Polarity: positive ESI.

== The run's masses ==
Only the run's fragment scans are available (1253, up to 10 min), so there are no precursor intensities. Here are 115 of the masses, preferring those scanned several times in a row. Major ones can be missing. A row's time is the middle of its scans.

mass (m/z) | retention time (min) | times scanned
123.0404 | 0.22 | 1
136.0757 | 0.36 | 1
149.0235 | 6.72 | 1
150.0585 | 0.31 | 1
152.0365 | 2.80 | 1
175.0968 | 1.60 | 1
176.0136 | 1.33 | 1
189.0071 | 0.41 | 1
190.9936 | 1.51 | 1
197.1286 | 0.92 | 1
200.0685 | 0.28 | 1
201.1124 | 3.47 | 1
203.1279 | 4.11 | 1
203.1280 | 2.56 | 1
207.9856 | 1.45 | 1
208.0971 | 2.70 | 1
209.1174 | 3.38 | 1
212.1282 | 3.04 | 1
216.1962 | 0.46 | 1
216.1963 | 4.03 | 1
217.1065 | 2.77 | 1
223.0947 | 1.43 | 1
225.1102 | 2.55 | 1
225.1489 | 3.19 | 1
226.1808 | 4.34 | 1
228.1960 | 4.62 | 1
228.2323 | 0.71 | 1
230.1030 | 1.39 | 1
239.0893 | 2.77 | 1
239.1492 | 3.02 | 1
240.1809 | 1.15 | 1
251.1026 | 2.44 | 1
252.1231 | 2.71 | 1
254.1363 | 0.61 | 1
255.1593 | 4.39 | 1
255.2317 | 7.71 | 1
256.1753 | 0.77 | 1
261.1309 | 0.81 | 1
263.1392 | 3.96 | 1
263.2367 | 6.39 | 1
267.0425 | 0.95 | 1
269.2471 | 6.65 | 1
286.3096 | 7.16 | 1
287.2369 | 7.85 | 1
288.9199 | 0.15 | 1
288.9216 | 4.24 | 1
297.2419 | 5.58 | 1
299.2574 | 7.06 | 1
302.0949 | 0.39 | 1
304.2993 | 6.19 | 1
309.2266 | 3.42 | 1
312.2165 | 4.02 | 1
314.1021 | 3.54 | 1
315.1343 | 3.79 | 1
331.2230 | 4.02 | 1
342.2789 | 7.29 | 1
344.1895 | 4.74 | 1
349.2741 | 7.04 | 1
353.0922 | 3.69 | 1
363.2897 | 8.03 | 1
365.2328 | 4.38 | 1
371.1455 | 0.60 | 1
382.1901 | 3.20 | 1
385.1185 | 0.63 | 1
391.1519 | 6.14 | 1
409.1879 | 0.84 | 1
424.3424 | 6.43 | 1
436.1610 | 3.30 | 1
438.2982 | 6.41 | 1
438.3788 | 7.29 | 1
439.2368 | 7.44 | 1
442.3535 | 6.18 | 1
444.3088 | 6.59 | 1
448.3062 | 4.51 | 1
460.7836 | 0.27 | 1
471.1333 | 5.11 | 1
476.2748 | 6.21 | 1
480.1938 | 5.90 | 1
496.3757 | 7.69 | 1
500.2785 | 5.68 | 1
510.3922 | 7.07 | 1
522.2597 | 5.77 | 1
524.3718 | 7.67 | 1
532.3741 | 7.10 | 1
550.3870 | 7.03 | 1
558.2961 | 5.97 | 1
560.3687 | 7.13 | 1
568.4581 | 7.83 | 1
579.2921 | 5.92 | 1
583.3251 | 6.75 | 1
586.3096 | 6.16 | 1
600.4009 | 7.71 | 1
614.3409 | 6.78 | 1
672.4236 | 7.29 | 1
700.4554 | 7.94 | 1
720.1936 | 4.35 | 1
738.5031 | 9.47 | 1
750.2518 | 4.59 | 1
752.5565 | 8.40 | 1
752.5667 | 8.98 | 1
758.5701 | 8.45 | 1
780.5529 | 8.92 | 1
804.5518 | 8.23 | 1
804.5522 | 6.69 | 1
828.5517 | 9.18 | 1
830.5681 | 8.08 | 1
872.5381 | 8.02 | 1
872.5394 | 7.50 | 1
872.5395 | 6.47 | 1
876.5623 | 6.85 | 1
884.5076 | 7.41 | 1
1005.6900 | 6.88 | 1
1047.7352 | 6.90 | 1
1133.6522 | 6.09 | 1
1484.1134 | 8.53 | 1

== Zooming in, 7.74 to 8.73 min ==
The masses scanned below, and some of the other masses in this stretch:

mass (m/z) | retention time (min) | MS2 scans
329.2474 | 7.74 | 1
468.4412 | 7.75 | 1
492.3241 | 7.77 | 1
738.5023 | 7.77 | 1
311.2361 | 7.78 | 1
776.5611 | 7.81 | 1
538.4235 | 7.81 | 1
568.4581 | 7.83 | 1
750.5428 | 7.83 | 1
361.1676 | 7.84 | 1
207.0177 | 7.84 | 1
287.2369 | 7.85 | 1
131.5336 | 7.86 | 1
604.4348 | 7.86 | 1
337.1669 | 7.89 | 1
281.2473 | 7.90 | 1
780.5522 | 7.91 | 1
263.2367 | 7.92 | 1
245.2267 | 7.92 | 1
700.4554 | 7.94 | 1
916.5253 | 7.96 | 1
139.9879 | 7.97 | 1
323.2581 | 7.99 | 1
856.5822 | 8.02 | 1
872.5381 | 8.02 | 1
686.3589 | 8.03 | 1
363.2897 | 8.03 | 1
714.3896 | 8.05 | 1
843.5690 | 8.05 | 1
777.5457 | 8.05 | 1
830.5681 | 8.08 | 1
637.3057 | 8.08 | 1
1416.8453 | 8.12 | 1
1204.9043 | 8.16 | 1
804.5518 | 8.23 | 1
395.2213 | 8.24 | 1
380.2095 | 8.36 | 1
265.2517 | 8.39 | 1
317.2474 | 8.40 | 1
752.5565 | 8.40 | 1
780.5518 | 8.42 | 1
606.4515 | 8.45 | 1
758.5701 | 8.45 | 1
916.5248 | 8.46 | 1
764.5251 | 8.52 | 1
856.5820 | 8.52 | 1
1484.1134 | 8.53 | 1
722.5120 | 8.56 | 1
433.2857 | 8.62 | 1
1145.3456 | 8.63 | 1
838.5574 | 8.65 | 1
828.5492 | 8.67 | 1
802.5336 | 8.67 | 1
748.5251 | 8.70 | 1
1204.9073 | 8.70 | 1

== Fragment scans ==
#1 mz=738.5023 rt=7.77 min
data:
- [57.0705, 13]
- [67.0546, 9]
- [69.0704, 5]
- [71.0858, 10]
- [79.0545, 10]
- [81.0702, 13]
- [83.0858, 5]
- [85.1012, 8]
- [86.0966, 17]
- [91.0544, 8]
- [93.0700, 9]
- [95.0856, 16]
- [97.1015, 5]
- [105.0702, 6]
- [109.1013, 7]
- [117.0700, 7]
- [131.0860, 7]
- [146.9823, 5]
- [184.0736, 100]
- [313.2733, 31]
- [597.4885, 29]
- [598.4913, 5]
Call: Ion formula C41H73NO8P+; adduct and structure open. (p = 0.98). Class: Glycerophospholipids.
Peaks:
  597.4885 = C39H65O4+
  313.2733 = C19H37O3+
  184.0736 = C5H15NO4P+
  131.0860 = C10H11+
  117.0700 = C9H9+
  109.1013 = C8H13+
  105.0702 = C8H9+
  97.1015 = C7H13+
  95.0856 = C7H11+
  93.0700 = C7H9+
  91.0544 = C7H7+
  86.0966 = C5H12N+
  85.1012 = C6H13+
  83.0858 = C6H11+
  81.0702 = C6H9+
  79.0545 = C6H7+
  71.0858 = C5H11+
  69.0704 = C5H9+
  67.0546 = C5H7+
  57.0705 = C4H9+

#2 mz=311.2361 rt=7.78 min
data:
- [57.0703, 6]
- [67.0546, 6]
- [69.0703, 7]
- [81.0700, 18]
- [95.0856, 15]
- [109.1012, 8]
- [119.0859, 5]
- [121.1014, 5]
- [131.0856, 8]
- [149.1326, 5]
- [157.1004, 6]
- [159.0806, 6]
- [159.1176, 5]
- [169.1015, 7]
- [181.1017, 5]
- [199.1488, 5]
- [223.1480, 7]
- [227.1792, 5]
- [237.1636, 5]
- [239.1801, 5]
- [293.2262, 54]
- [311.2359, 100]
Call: Ion formula C22H31O+; adduct and structure open. (p = 0.99).
Peaks:
  311.2359 = precursor
  293.2262 = C22H29+ loss of H2O
  239.1801 = C18H23+ loss of C4H8O
  237.1636 = C18H21+ loss of C4H10O
  227.1792 = C17H23+ loss of C5H8O
  223.1480 = C17H19+ loss of C5H12O
  199.1488 = C15H19+
  181.1017 = C14H13+
  169.1015 = C13H13+
  159.1176 = C12H15+
  159.0806 = C11H11O+
  149.1326 = C11H17+
  131.0856 = C10H11+
  121.1014 = C9H13+
  119.0859 = C9H11+
  109.1012 = C8H13+
  95.0856 = C7H11+
  81.0700 = C6H9+
  69.0703 = C5H9+
  67.0546 = C5H7+
  57.0703 = C4H9+

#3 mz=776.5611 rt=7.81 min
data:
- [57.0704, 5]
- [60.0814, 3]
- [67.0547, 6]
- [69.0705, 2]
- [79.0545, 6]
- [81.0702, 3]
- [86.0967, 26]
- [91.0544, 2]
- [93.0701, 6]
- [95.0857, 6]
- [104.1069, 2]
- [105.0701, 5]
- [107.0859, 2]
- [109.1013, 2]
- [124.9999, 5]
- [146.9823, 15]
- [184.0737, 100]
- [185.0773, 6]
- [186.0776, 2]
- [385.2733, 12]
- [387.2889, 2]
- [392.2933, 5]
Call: Ion formula probably C45H79NO7P+.
Peaks:
  392.2933 = C20H43NO4P+
  184.0737 = C5H15NO4P+
  124.9999 = C2H6O4P+
  105.0701 = C8H9+
  95.0857 = C7H11+
  93.0701 = C7H9+
  86.0967 = C5H12N+
  79.0545 = C6H7+
  67.0547 = C5H7+
  57.0704 = C4H9+

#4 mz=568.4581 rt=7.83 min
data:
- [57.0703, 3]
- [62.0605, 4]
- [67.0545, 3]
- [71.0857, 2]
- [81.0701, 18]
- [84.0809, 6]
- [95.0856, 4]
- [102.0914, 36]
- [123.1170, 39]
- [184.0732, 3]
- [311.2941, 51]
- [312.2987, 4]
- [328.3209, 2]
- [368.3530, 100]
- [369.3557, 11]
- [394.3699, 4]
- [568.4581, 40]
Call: Ion formula C33H62NO6+; adduct and structure open. (p = 0.99). Class: Fatty Acyls.
Peaks:
  568.4581 = precursor
  368.3530 = C23H46NO2+
  311.2941 = C20H39O2+
  123.1170 = C9H15+
  102.0914 = C5H12NO+
  95.0856 = C7H11+
  84.0809 = C5H10N+
  81.0701 = C6H9+
  62.0605 = C2H8NO+

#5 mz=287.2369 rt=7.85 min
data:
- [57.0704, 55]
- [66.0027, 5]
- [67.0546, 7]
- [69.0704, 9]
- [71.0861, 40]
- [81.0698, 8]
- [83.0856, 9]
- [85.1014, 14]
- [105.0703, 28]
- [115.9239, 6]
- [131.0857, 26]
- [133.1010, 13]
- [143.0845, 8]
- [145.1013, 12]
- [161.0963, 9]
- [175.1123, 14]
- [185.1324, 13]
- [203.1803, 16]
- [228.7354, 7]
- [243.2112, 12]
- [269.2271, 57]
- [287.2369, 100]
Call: Ion formula C20H31O+; adduct and structure open. This scan alone may not settle the call. (p = 0.98).
Peaks:
  287.2369 = precursor
  269.2271 = C20H29+ loss of H2O
  243.2112 = C18H27+ loss of C2H4O
  203.1803 = C15H23+ loss of C5H8O
  185.1324 = C14H17+
  175.1123 = C12H15O+
  161.0963 = C11H13O+
  145.1013 = C11H13+
  133.1010 = C10H13+
  131.0857 = C10H11+
  105.0703 = C8H9+
  85.1014 = C6H13+
  83.0856 = C6H11+
  81.0698 = C6H9+
  71.0861 = C5H11+
  69.0704 = C5H9+
  67.0546 = C5H7+
  57.0704 = C4H9+

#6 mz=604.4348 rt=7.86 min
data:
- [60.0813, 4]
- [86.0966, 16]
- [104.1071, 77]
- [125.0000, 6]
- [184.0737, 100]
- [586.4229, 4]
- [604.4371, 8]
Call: Fragments are those of a lysophosphatidylcholine. Mass fits LPC 24:2, C32H62NO7P, as [M+H]+.
Peaks:
  604.4371 = precursor
  586.4229 = C32H61NO6P+ loss of H2O
  184.0737 = C5H15NO4P+
  125.0000 = C2H6O4P+
  104.1071 = C5H14NO+
  86.0966 = C5H12N+

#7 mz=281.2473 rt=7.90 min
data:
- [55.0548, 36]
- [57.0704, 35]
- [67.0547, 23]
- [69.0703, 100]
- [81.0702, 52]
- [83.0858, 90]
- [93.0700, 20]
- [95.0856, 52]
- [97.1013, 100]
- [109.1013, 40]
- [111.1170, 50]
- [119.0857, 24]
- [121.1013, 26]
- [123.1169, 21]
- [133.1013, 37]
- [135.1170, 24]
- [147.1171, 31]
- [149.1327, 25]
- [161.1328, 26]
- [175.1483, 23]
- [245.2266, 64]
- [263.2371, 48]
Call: Ion formula C18H33O2+; adduct and structure open. (p = 1.00). Class: Fatty Acyls.
Peaks:
  263.2371 = C18H31O+ loss of H2O
  245.2266 = C18H29+ loss of 2 H2O
  149.1327 = C11H17+
  147.1171 = C11H15+
  135.1170 = C10H15+
  133.1013 = C10H13+
  123.1169 = C9H15+
  121.1013 = C9H13+
  119.0857 = C9H11+
  111.1170 = C8H15+
  109.1013 = C8H13+
  97.1013 = C7H13+
  95.0856 = C7H11+
  93.0700 = C7H9+
  83.0858 = C6H11+
  81.0702 = C6H9+
  69.0703 = C5H9+
  67.0547 = C5H7+
  57.0704 = C4H9+
  55.0548 = C4H7+

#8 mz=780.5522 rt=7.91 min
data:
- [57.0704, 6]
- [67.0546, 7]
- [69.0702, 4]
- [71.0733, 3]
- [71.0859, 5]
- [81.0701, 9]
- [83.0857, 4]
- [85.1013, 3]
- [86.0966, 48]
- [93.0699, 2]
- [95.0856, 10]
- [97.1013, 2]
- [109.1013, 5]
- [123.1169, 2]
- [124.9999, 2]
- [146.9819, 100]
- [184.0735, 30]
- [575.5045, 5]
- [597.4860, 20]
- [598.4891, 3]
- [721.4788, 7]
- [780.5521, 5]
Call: Likely formula C42H80NO8P ([M+Na]+, ion C42H80NNaO8P+). (p = 0.96). Class: Glycerophospholipids.
Peaks:
  780.5521 = precursor
  721.4788 = C39H71NaO8P+ loss of C3H9N
  146.9819 = C2H5NaO4P+
  109.1013 = C8H13+
  95.0856 = C7H11+
  86.0966 = C5H12N+
  81.0701 = C6H9+
  71.0859 = C5H11+
  67.0546 = C5H7+
  57.0704 = C4H9+

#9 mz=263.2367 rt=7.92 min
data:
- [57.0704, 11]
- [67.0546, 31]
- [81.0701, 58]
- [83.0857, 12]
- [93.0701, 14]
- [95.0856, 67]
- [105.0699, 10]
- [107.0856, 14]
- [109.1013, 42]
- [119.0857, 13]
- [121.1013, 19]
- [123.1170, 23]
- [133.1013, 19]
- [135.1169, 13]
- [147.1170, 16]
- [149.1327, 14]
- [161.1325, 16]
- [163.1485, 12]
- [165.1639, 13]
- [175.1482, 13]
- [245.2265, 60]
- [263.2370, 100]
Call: Ion formula C18H31O+; adduct and structure open. (p = 1.00). Class: Fatty Acyls.
Peaks:
  263.2370 = precursor
  245.2265 = C18H29+ loss of H2O
  175.1482 = C13H19+ loss of C5H12O
  165.1639 = C12H21+ loss of C6H10O
  163.1485 = C12H19+
  161.1325 = C12H17+
  149.1327 = C11H17+
  147.1170 = C11H15+
  135.1169 = C10H15+
  133.1013 = C10H13+
  123.1170 = C9H15+
  121.1013 = C9H13+
  119.0857 = C9H11+
  109.1013 = C8H13+
  107.0856 = C8H11+
  105.0699 = C8H9+
  95.0856 = C7H11+
  93.0701 = C7H9+
  83.0857 = C6H11+
  81.0701 = C6H9+
  67.0546 = C5H7+
  57.0704 = C4H9+

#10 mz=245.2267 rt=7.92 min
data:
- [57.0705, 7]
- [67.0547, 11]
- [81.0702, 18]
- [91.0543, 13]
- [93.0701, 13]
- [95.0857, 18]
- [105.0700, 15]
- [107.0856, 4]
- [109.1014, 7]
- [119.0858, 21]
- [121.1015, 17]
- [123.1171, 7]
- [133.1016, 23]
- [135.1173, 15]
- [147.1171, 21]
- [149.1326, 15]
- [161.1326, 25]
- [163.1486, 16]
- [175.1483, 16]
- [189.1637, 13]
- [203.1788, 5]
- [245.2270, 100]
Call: Ion formula C18H29+; adduct and structure open. (p = 1.00).
Peaks:
  245.2270 = precursor
  203.1788 = C15H23+ loss of C3H6
  189.1637 = C14H21+ loss of C4H8
  175.1483 = C13H19+ loss of C5H10
  163.1486 = C12H19+ loss of C6H10
  161.1326 = C12H17+ loss of C6H12
  149.1326 = C11H17+ loss of C7H12
  147.1171 = C11H15+ loss of C7H14
  135.1173 = C10H15+
  133.1016 = C10H13+
  123.1171 = C9H15+
  121.1015 = C9H13+
  119.0858 = C9H11+
  109.1014 = C8H13+
  107.0856 = C8H11+
  105.0700 = C8H9+
  95.0857 = C7H11+
  93.0701 = C7H9+
  91.0543 = C7H7+
  81.0702 = C6H9+
  67.0547 = C5H7+
  57.0705 = C4H9+

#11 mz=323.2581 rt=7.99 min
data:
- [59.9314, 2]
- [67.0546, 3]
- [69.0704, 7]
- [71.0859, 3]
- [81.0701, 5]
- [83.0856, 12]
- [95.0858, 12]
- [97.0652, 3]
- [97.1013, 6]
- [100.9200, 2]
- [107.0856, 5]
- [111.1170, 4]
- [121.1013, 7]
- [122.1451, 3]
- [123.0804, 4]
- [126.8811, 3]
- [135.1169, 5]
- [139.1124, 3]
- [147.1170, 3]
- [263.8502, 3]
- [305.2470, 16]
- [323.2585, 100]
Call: Ion formula C20H35O3+; adduct and structure open. (p = 1.00).
Peaks:
  323.2585 = precursor
  305.2470 = C20H33O2+ loss of H2O
  147.1170 = C11H15+
  139.1124 = C9H15O+
  135.1169 = C10H15+
  123.0804 = C8H11O+
  121.1013 = C9H13+
  111.1170 = C8H15+
  107.0856 = C8H11+
  97.1013 = C7H13+
  97.0652 = C6H9O+
  95.0858 = C7H11+
  83.0856 = C6H11+
  81.0701 = C6H9+
  71.0859 = C5H11+
  69.0704 = C5H9+
  67.0546 = C5H7+

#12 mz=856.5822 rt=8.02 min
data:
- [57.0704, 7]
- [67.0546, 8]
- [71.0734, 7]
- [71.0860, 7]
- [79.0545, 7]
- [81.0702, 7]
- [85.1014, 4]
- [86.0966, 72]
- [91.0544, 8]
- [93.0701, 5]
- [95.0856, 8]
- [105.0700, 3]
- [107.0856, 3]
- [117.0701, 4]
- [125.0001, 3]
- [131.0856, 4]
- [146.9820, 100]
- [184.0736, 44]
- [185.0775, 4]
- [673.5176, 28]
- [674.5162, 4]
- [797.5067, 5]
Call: Lipid PC 40:6 (C48H84NO8P, [M+Na]+); chains and positions are not fixed. (p = 0.92).
Peaks:
  797.5067 = C45H75NaO8P+ loss of C3H9N
  146.9820 = C2H5NaO4P+
  95.0856 = C7H11+
  93.0701 = C7H9+
  91.0544 = C7H7+
  86.0966 = C5H12N+
  85.1014 = C6H13+
  81.0702 = C6H9+
  79.0545 = C6H7+
  71.0860 = C5H11+
  67.0546 = C5H7+
  57.0704 = C4H9+

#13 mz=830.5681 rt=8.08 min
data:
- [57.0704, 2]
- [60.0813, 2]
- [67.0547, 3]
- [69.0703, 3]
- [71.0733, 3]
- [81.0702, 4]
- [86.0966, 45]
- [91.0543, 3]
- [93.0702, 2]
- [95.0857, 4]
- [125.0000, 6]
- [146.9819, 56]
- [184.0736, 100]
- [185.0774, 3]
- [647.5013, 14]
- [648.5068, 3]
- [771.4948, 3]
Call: Ion formula C46H82NNaO8P+; adduct and structure open. (p = 0.92). Class: Glycerophospholipids.
Peaks:
  146.9819 = C2H5NaO4P+
  95.0857 = C7H11+
  86.0966 = C5H12N+
  81.0702 = C6H9+

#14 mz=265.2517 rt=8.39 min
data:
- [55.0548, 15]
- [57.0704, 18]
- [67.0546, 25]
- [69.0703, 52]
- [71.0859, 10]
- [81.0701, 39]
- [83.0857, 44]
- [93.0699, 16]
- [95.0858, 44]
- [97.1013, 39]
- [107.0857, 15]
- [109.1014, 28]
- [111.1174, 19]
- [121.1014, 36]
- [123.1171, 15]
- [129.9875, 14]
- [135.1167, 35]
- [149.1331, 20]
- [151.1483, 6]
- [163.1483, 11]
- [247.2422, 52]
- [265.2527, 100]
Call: Ion formula C18H33O+; adduct and structure open. (p = 1.00). Class: Fatty Acyls.
Peaks:
  265.2527 = precursor
  247.2422 = C18H31+ loss of H2O
  163.1483 = C12H19+
  151.1483 = C11H19+
  149.1331 = C11H17+
  135.1167 = C10H15+
  123.1171 = C9H15+
  121.1014 = C9H13+
  111.1174 = C8H15+
  109.1014 = C8H13+
  107.0857 = C8H11+
  97.1013 = C7H13+
  95.0858 = C7H11+
  93.0699 = C7H9+
  83.0857 = C6H11+
  81.0701 = C6H9+
  71.0859 = C5H11+
  69.0703 = C5H9+
  67.0546 = C5H7+
  57.0704 = C4H9+
  55.0548 = C4H7+

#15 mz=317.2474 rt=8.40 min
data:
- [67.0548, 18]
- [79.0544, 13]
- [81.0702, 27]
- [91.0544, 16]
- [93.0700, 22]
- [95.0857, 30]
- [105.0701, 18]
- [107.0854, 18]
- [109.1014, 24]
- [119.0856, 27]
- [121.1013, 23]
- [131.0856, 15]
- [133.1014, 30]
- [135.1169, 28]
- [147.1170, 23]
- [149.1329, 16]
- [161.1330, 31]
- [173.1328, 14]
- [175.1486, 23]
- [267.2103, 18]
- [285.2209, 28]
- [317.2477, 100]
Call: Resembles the [M+H]+ spectrum of FA 20:5 ethyl ester (m/z 331.2632); the precursor differs by -CH2. So [M+H]+ of C21H32O2. Suggests one CH2 fewer (demethylated form or lower homolog).
Peaks:
  317.2477 = precursor
  285.2209 = C20H29O+ loss of CH4O
  267.2103 = C20H27+
  175.1486 = C13H19+
  173.1328 = C13H17+
  161.1330 = C12H17+
  149.1329 = C11H17+
  147.1170 = C11H15+
  135.1169 = C10H15+
  133.1014 = C10H13+
  131.0856 = C10H11+
  121.1013 = C9H13+
  119.0856 = C9H11+
  109.1014 = C8H13+
  107.0854 = C8H11+
  105.0701 = C8H9+
  95.0857 = C7H11+
  93.0700 = C7H9+
  91.0544 = C7H7+
  81.0702 = C6H9+
  79.0544 = C6H7+
  67.0548 = C5H7+

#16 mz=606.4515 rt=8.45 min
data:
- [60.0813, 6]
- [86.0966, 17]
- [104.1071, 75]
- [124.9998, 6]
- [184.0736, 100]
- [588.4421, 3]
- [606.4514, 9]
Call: Level 3: LPC 24:1 | C32H64NO7P | [M+H]+.
Peaks:
  606.4514 = precursor
  184.0736 = C5H15NO4P+
  124.9998 = C2H6O4P+
  104.1071 = C5H14NO+
  86.0966 = C5H12N+
  60.0813 = C3H10N+

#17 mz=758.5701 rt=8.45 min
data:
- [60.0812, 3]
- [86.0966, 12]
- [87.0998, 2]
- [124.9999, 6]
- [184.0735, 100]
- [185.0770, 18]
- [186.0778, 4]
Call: Lipid: PC 34:2 (C42H80NO8P, [M+H]+). Sum composition; the individual chains are not resolved.
Peaks:
  184.0735 = C5H15NO4P+
  124.9999 = C2H6O4P+
  86.0966 = C5H12N+

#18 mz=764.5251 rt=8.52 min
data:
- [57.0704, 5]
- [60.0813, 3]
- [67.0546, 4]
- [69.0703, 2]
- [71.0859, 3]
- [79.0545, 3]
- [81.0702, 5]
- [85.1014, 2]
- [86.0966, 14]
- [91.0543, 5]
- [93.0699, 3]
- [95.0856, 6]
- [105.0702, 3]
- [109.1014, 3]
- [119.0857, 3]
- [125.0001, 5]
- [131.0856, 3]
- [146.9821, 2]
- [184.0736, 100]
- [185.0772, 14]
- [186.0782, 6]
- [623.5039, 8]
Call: Ion formula C43H75NO8P+; adduct and structure open. (p = 0.95). Class: Glycerophospholipids.
Peaks:
  623.5039 = C41H67O4+
  184.0736 = C5H15NO4P+
  125.0001 = C2H6O4P+
  95.0856 = C7H11+
  91.0543 = C7H7+
  86.0966 = C5H12N+
  81.0702 = C6H9+
  67.0546 = C5H7+
  57.0704 = C4H9+

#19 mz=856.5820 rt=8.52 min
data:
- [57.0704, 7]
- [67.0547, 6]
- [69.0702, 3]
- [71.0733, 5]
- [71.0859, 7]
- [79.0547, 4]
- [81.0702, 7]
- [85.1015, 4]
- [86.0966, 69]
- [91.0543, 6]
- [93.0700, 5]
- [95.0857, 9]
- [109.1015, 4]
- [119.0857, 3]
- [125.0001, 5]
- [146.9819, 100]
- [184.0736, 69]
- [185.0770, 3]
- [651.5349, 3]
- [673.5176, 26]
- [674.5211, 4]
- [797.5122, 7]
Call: Likely formula C48H84NO8P ([M+Na]+, ion C48H84NNaO8P+). (p = 0.90). Class: Glycerophospholipids.
Peaks:
  797.5122 = C45H75NaO8P+ loss of C3H9N
  146.9819 = C2H5NaO4P+
  95.0857 = C7H11+
  93.0700 = C7H9+
  91.0543 = C7H7+
  86.0966 = C5H12N+
  85.1015 = C6H13+
  81.0702 = C6H9+
  79.0547 = C6H7+
  71.0859 = C5H11+
  67.0547 = C5H7+
  57.0704 = C4H9+

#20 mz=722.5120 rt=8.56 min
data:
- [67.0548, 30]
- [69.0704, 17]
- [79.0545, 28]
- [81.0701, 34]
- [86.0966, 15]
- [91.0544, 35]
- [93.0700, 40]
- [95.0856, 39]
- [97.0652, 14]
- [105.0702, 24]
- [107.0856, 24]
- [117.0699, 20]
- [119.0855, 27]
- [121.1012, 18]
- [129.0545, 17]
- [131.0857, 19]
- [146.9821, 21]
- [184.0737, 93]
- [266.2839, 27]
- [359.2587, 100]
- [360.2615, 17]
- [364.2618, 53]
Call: Ion formula C41H73NO7P+; adduct and structure open. (p = 1.00). Class: Glycerophospholipids.
Peaks:
  364.2618 = C18H39NO4P+
  359.2587 = C23H35O3+
  266.2839 = C18H36N+
  184.0737 = C5H15NO4P+
  131.0857 = C10H11+
  129.0545 = C6H9O3+
  121.1012 = C9H13+
  119.0855 = C9H11+
  117.0699 = C9H9+
  107.0856 = C8H11+
  105.0702 = C8H9+
  97.0652 = C6H9O+
  95.0856 = C7H11+
  93.0700 = C7H9+
  91.0544 = C7H7+
  86.0966 = C5H12N+
  81.0701 = C6H9+
  79.0545 = C6H7+
  69.0704 = C5H9+
  67.0548 = C5H7+

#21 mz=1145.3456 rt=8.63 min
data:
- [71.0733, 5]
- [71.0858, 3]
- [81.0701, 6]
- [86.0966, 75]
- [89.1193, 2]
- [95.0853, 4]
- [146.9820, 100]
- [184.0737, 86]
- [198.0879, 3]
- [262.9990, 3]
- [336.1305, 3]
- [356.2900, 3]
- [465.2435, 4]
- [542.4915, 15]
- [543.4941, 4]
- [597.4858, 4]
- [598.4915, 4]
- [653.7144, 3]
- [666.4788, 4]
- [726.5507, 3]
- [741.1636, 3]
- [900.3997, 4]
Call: Low-mass fragments fit 86.0966 C5H12N+, 81.0701 C6H9+.

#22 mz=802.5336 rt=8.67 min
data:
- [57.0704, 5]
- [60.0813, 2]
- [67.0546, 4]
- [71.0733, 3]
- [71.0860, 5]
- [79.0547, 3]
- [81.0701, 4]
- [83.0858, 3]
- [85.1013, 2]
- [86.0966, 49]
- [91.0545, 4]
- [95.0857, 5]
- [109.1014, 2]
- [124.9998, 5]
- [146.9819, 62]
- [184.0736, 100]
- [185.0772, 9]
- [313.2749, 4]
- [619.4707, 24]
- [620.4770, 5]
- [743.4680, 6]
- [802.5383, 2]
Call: Ion formula C44H78NNaO8P+; adduct and structure open. (p = 0.97). Class: Glycerophospholipids.
Peaks:
  802.5383 = precursor
  146.9819 = C2H5NaO4P+
  95.0857 = C7H11+
  86.0966 = C5H12N+
  81.0701 = C6H9+
  71.0860 = C5H11+
  67.0546 = C5H7+
  57.0704 = C4H9+

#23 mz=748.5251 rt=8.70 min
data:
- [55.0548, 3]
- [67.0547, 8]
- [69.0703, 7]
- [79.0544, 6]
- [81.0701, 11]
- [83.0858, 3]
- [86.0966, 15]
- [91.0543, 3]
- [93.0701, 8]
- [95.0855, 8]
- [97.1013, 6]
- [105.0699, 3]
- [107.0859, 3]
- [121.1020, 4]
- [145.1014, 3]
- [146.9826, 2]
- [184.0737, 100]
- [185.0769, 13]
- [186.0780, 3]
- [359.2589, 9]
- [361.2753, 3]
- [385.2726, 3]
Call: Ion formula C43H75NO7P+; adduct and structure open. (p = 0.96). Class: Glycerophospholipids.
Peaks:
  359.2589 = C23H35O3+
  184.0737 = C5H15NO4P+
  121.1020 = C9H13+
  97.1013 = C7H13+
  95.0855 = C7H11+
  93.0701 = C7H9+
  86.0966 = C5H12N+
  81.0701 = C6H9+
  79.0544 = C6H7+
  69.0703 = C5H9+
  67.0547 = C5H7+

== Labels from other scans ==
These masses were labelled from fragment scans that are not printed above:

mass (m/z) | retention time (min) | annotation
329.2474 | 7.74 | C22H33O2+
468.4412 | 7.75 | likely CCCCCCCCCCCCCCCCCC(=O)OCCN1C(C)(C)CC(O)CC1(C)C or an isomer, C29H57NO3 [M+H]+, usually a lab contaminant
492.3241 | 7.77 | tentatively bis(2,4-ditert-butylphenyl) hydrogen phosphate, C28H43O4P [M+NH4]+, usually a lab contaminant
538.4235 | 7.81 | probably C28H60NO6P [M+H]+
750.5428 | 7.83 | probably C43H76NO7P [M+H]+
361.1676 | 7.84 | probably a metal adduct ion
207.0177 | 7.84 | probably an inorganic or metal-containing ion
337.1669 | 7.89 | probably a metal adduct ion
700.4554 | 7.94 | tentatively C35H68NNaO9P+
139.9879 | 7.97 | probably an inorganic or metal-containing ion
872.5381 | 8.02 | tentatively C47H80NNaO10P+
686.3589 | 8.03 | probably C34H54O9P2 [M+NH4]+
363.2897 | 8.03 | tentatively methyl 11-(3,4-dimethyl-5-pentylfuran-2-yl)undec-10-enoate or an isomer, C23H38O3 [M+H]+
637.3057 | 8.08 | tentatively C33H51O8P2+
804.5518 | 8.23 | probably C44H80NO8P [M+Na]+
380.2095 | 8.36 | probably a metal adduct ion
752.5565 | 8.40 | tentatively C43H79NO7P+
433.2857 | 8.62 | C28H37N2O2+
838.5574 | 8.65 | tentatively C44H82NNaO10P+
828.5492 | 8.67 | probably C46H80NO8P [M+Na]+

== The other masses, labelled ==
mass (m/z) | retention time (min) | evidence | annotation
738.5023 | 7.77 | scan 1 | C41H73NO8P+
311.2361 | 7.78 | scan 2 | C22H31O+
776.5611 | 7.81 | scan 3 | tentatively C45H79NO7P+
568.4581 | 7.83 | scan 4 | C33H62NO6+
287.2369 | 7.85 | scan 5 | probably C20H31O+
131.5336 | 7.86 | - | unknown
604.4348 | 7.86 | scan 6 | LPC 24:2, C32H62NO7P [M+H]+
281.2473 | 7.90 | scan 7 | C18H33O2+
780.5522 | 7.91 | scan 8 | probably C42H80NO8P [M+Na]+
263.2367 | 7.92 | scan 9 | C18H31O+
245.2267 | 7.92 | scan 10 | C18H29+
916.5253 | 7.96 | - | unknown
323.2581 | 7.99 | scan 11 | C20H35O3+
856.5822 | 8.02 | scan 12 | PC 40:6, C48H84NO8P [M+Na]+
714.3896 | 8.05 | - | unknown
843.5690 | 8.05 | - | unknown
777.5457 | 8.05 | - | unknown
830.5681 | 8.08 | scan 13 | C46H82NNaO8P+
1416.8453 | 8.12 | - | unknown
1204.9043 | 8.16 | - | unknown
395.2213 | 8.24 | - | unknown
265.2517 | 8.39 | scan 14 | C18H33O+
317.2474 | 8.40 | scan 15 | probably C21H32O2 [M+H]+
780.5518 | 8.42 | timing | probably [M+Na]+ of the molecule that gives 758.5701 (PC 34:2)
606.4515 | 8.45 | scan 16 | LPC 24:1, C32H64NO7P [M+H]+
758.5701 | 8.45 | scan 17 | PC 34:2, C42H80NO8P [M+H]+
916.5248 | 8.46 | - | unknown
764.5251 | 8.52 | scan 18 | C43H75NO8P+
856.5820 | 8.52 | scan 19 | probably C48H84NO8P [M+Na]+
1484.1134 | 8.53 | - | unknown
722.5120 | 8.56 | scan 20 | C41H73NO7P+
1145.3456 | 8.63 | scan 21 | unknown
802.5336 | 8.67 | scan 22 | C44H78NNaO8P+
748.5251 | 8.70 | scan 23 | C43H75NO7P+
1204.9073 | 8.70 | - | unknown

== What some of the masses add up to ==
- At 8.45 min, 2 masses probably come from one molecule, PC 34:2 (C42H80NO8P): 758.5701 [M+H]+ and 780.5518 [M+Na]+.